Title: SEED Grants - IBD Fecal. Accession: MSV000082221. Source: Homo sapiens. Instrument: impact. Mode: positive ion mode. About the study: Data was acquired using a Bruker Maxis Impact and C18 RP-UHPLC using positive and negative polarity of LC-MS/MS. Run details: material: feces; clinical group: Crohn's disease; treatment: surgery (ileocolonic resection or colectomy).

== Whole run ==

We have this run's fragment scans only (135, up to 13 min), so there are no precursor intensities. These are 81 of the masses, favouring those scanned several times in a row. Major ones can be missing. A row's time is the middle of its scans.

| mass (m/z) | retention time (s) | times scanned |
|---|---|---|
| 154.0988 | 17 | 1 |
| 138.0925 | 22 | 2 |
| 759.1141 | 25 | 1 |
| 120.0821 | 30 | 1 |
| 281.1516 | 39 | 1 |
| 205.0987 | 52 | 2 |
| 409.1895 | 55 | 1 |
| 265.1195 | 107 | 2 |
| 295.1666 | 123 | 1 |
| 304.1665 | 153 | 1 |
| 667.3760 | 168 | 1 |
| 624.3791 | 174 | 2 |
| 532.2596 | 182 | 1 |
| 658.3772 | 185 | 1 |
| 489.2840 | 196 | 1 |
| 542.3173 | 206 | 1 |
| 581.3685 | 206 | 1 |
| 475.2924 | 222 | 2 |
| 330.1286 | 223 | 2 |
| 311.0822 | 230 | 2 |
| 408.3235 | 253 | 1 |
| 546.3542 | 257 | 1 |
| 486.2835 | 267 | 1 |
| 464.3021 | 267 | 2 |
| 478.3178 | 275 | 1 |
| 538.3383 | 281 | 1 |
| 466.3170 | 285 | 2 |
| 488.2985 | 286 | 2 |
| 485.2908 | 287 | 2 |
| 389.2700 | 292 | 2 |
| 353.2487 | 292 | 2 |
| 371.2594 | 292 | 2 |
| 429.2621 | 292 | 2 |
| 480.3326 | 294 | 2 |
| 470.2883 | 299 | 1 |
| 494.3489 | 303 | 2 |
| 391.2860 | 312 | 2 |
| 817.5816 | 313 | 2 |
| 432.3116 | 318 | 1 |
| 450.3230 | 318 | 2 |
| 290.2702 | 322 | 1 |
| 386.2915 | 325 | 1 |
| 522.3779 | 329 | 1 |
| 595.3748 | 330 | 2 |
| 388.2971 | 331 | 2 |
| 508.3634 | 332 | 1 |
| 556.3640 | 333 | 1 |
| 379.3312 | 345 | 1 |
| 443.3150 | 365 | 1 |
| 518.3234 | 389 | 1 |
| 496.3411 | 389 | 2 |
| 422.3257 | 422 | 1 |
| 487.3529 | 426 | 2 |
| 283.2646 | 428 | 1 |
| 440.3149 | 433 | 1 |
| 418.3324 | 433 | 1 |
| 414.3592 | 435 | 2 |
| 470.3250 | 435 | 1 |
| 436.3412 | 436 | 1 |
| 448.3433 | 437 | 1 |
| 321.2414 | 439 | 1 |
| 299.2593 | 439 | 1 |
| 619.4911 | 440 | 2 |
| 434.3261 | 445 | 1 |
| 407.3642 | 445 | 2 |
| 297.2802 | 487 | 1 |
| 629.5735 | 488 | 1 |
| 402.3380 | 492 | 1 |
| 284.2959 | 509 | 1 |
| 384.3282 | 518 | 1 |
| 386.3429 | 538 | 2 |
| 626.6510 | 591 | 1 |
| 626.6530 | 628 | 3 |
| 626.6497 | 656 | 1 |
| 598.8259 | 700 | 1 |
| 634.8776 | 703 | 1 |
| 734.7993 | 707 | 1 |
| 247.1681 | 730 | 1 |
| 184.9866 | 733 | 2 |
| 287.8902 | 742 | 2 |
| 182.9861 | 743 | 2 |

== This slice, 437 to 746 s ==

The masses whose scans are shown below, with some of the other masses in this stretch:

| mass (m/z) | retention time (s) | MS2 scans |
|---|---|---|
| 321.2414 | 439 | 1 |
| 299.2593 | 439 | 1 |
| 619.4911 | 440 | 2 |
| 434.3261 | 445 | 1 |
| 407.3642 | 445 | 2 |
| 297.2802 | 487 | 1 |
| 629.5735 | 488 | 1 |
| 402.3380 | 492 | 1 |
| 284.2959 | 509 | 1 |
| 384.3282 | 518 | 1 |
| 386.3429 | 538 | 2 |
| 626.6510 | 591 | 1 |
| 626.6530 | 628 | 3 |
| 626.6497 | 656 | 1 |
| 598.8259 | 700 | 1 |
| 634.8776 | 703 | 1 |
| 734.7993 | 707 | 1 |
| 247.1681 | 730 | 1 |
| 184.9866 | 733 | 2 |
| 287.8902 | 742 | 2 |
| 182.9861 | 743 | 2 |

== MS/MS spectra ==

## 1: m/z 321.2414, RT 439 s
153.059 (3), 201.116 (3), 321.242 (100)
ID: Ion formula C18H34NaO3+; adduct and structure open. Another ion of the same compound would help confirm this.

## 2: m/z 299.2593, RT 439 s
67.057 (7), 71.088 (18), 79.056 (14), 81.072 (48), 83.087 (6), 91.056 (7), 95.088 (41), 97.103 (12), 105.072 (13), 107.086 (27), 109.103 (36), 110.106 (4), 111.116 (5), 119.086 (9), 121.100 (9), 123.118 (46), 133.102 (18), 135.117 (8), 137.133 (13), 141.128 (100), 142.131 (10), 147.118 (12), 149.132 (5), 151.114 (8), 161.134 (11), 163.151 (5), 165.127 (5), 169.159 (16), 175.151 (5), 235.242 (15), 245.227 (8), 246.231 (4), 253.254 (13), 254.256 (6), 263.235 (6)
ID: [M+H]+ of C18H34O3; best candidate, uncertain: 10-Oxooctadecanoic acid, CCCCCCCCC(=O)CCCCCCCCC(=O)O. Class: Fatty Acyls.
Peak formulas, by exact mass: 253.254 C17H33O+ (loss of CH2O2); 245.227 C18H29+ (loss of 3 H2O); 235.242 C17H31+ (loss of CH2O2 + H2O); 169.159 C11H21O+; 161.134 C12H17+; 151.114 C10H15O+; 149.132 C11H17+; 147.118 C11H15+; 141.128 C9H17O+; 137.133 C10H17+; 135.117 C10H15+; 133.102 C10H13+; 123.118 C9H15+; 121.100 C9H13+; 119.086 C9H11+; 111.116 C8H15+; 109.103 C8H13+; 107.086 C8H11+; 105.072 C8H9+; 97.103 C7H13+; 91.056 C7H7+; 83.087 C6H11+; 81.072 C6H9+; 79.056 C6H7+
Possible structures for C18H34O3 [M+H]+ (probability): 10-Oxooctadecanoic acid, CCCCCCCCC(=O)CCCCCCCCC(=O)O 65%; something else 35%

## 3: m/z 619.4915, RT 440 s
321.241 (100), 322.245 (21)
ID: Appears at about the same time as scan 2, and the two masses fit one molecule, C18H34O3, as [M+H]+ there and [2M+Na]+ here. So this ion is probably C36H68NaO6+.

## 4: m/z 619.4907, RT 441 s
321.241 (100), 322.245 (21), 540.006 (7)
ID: Appears at about the same time as scan 2, and the two masses fit one molecule, C18H34O3, as [M+H]+ there and [2M+Na]+ here. The ion is then C36H68NaO6+.

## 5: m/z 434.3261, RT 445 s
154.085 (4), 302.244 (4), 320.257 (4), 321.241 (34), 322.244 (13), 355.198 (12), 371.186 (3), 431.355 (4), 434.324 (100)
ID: Ion C24H45NNaO4+, likely [M+Na]+ of C24H45NO4; structure open.
Peak formulas, by exact mass: 434.324 C24H45NNaO4+ precursor; 321.241 C18H34NaO3+; 320.257 C18H35NNaO2+; 302.244 C18H33NNaO+; 154.085 C6H13NNaO2+

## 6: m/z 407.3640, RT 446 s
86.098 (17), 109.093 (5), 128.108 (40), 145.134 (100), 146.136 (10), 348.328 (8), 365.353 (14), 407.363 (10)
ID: Ion C25H47N2O2+, likely [M+H]+ of C25H46N2O2; structure open.
Peak formulas, by exact mass: 407.363 C25H47N2O2+ precursor; 365.353 C23H45N2O+ (loss of C2H2O); 348.328 C23H42NO+ (loss of C2H5NO); 145.134 C7H17N2O+; 128.108 C7H14NO+; 86.098 C5H12N+

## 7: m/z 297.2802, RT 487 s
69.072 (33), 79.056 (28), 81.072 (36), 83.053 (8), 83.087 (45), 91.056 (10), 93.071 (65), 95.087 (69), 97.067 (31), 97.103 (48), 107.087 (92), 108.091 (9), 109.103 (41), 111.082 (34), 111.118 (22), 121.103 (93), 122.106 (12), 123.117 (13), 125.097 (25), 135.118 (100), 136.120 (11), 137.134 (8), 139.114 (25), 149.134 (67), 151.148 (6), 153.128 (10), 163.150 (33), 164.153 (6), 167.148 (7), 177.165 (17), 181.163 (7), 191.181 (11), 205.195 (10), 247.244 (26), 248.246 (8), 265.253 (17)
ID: Ion formula C19H37O2+; adduct and structure open. Class: Fatty Acyls.
Peak formulas, by exact mass: 265.253 C18H33O+ (loss of CH4O); 247.244 C18H31+; 163.150 C12H19+; 153.128 C10H17O+; 151.148 C11H19+; 149.134 C11H17+; 139.114 C9H15O+; 137.134 C10H17+; 135.118 C10H15+; 125.097 C8H13O+; 123.117 C9H15+; 121.103 C9H13+; 111.118 C8H15+; 111.082 C7H11O+; 109.103 C8H13+; 107.087 C8H11+; 97.103 C7H13+; 97.067 C6H9O+; 95.087 C7H11+; 93.071 C7H9+; 91.056 C7H7+; 83.087 C6H11+; 81.072 C6H9+; 79.056 C6H7+

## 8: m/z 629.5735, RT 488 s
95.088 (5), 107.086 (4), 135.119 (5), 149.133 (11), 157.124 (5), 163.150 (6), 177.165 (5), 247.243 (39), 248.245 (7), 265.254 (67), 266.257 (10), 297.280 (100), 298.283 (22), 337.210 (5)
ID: Ion formula C38H77O6+; adduct and structure open. Class: Fatty Acyls.
Peak formulas, by exact mass: 297.280 C19H37O2+; 265.254 C18H33O+; 247.243 C18H31+; 177.165 C13H21+; 163.150 C12H19+; 157.124 C9H17O2+; 149.133 C11H17+; 135.119 C10H15+; 107.086 C8H11+

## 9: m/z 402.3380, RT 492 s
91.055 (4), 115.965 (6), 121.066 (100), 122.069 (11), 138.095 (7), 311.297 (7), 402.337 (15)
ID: Ion formula C26H44NO2+; adduct and structure open.
Peak formulas, by exact mass: 402.337 C26H44NO2+ precursor; 311.297 C20H39O2+ (loss of C6H5N); 121.066 C8H9O+; 91.055 C7H7+

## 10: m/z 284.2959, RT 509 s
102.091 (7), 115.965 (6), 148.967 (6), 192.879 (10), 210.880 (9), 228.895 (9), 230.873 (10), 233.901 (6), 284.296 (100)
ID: Likely inorganic or metal-containing ion.

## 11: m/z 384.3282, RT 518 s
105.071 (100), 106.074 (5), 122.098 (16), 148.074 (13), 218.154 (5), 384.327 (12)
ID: Ion C26H42NO+, likely [M+H]+ of C26H41NO; structure open. Class: Fatty Acyls.
Peak formulas, by exact mass: 384.327 C26H42NO+ precursor; 218.154 C14H20NO+; 122.098 C8H12N+; 105.071 C8H9+

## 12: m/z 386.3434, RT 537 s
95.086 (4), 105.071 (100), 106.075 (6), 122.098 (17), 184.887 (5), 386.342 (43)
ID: Tentatively the lipid FA 18:1 amide of phenethylamine (C26H43NO, [M+H]+).
Peak formulas, by exact mass: 386.342 C26H44NO+ precursor; 122.098 C8H12N+; 105.071 C8H9+; 95.086 C7H11+

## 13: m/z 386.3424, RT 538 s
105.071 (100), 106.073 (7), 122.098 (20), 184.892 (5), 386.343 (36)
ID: Tentatively the lipid FA 18:1 amide of phenethylamine (C26H43NO, [M+H]+).
Peak formulas, by exact mass: 386.343 C26H44NO+ precursor; 122.098 C8H12N+; 105.071 C8H9+

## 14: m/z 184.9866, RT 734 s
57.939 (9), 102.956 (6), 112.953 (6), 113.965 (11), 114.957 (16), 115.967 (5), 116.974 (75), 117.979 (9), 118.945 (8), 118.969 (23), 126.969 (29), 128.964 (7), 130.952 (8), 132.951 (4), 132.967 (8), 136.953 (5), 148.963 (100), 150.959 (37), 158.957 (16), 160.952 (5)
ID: Likely inorganic or metal-containing ion.

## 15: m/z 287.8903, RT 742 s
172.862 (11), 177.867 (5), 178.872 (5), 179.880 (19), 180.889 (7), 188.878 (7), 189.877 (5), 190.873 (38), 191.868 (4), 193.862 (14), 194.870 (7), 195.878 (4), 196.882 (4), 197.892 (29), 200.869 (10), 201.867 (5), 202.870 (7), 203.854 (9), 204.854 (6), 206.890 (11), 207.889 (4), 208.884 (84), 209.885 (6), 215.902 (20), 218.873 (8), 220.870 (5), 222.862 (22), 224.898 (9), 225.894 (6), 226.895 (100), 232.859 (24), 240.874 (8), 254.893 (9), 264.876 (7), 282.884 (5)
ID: Likely inorganic or metal-containing ion.

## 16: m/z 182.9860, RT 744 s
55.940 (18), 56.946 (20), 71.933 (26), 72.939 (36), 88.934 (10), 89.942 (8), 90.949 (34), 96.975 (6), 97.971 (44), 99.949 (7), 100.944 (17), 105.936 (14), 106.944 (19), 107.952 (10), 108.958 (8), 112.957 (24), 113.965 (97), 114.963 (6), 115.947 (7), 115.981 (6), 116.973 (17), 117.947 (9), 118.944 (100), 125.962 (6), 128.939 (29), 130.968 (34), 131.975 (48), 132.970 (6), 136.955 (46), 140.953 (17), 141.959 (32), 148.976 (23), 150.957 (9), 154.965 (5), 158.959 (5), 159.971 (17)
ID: Likely inorganic or metal-containing ion.

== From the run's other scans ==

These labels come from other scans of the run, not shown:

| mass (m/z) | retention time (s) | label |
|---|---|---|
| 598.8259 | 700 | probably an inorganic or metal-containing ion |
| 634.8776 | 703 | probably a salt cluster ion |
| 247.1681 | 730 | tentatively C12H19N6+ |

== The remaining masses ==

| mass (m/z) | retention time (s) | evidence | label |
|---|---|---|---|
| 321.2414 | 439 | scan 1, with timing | probably [M+Na]+ of the molecule that gives 299.2593 (tentatively 10-Oxooctadecanoic acid) |
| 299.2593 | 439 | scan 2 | tentatively 10-Oxooctadecanoic acid, C18H34O3 [M+H]+ |
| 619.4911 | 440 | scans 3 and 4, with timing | probably [2M+Na]+ of the molecule that gives 299.2593 (tentatively 10-Oxooctadecanoic acid) |
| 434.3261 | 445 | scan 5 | probably C24H45NO4 [M+Na]+ |
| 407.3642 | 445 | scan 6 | probably C25H46N2O2 [M+H]+ |
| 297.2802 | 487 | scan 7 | C19H37O2+ |
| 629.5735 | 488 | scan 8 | C38H77O6+ |
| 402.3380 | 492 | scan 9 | C26H44NO2+ |
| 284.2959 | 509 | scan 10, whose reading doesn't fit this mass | unlabelled |
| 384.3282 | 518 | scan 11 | probably C26H41NO [M+H]+ |
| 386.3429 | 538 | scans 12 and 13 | tentatively FA 18:1 amide of phenethylamine, C26H43NO [M+H]+ |
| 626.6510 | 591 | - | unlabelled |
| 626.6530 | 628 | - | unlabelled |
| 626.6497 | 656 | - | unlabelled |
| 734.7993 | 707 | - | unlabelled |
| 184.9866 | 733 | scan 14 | probably an inorganic or metal-containing ion |
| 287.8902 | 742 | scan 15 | probably an inorganic or metal-containing ion |
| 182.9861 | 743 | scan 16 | probably an inorganic or metal-containing ion |

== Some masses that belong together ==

- At 439 s, 3 masses probably come from one molecule, tentatively 10-Oxooctadecanoic acid (C18H34O3): 299.2593 [M+H]+, 321.2414 [M+Na]+ and 619.4911 [2M+Na]+.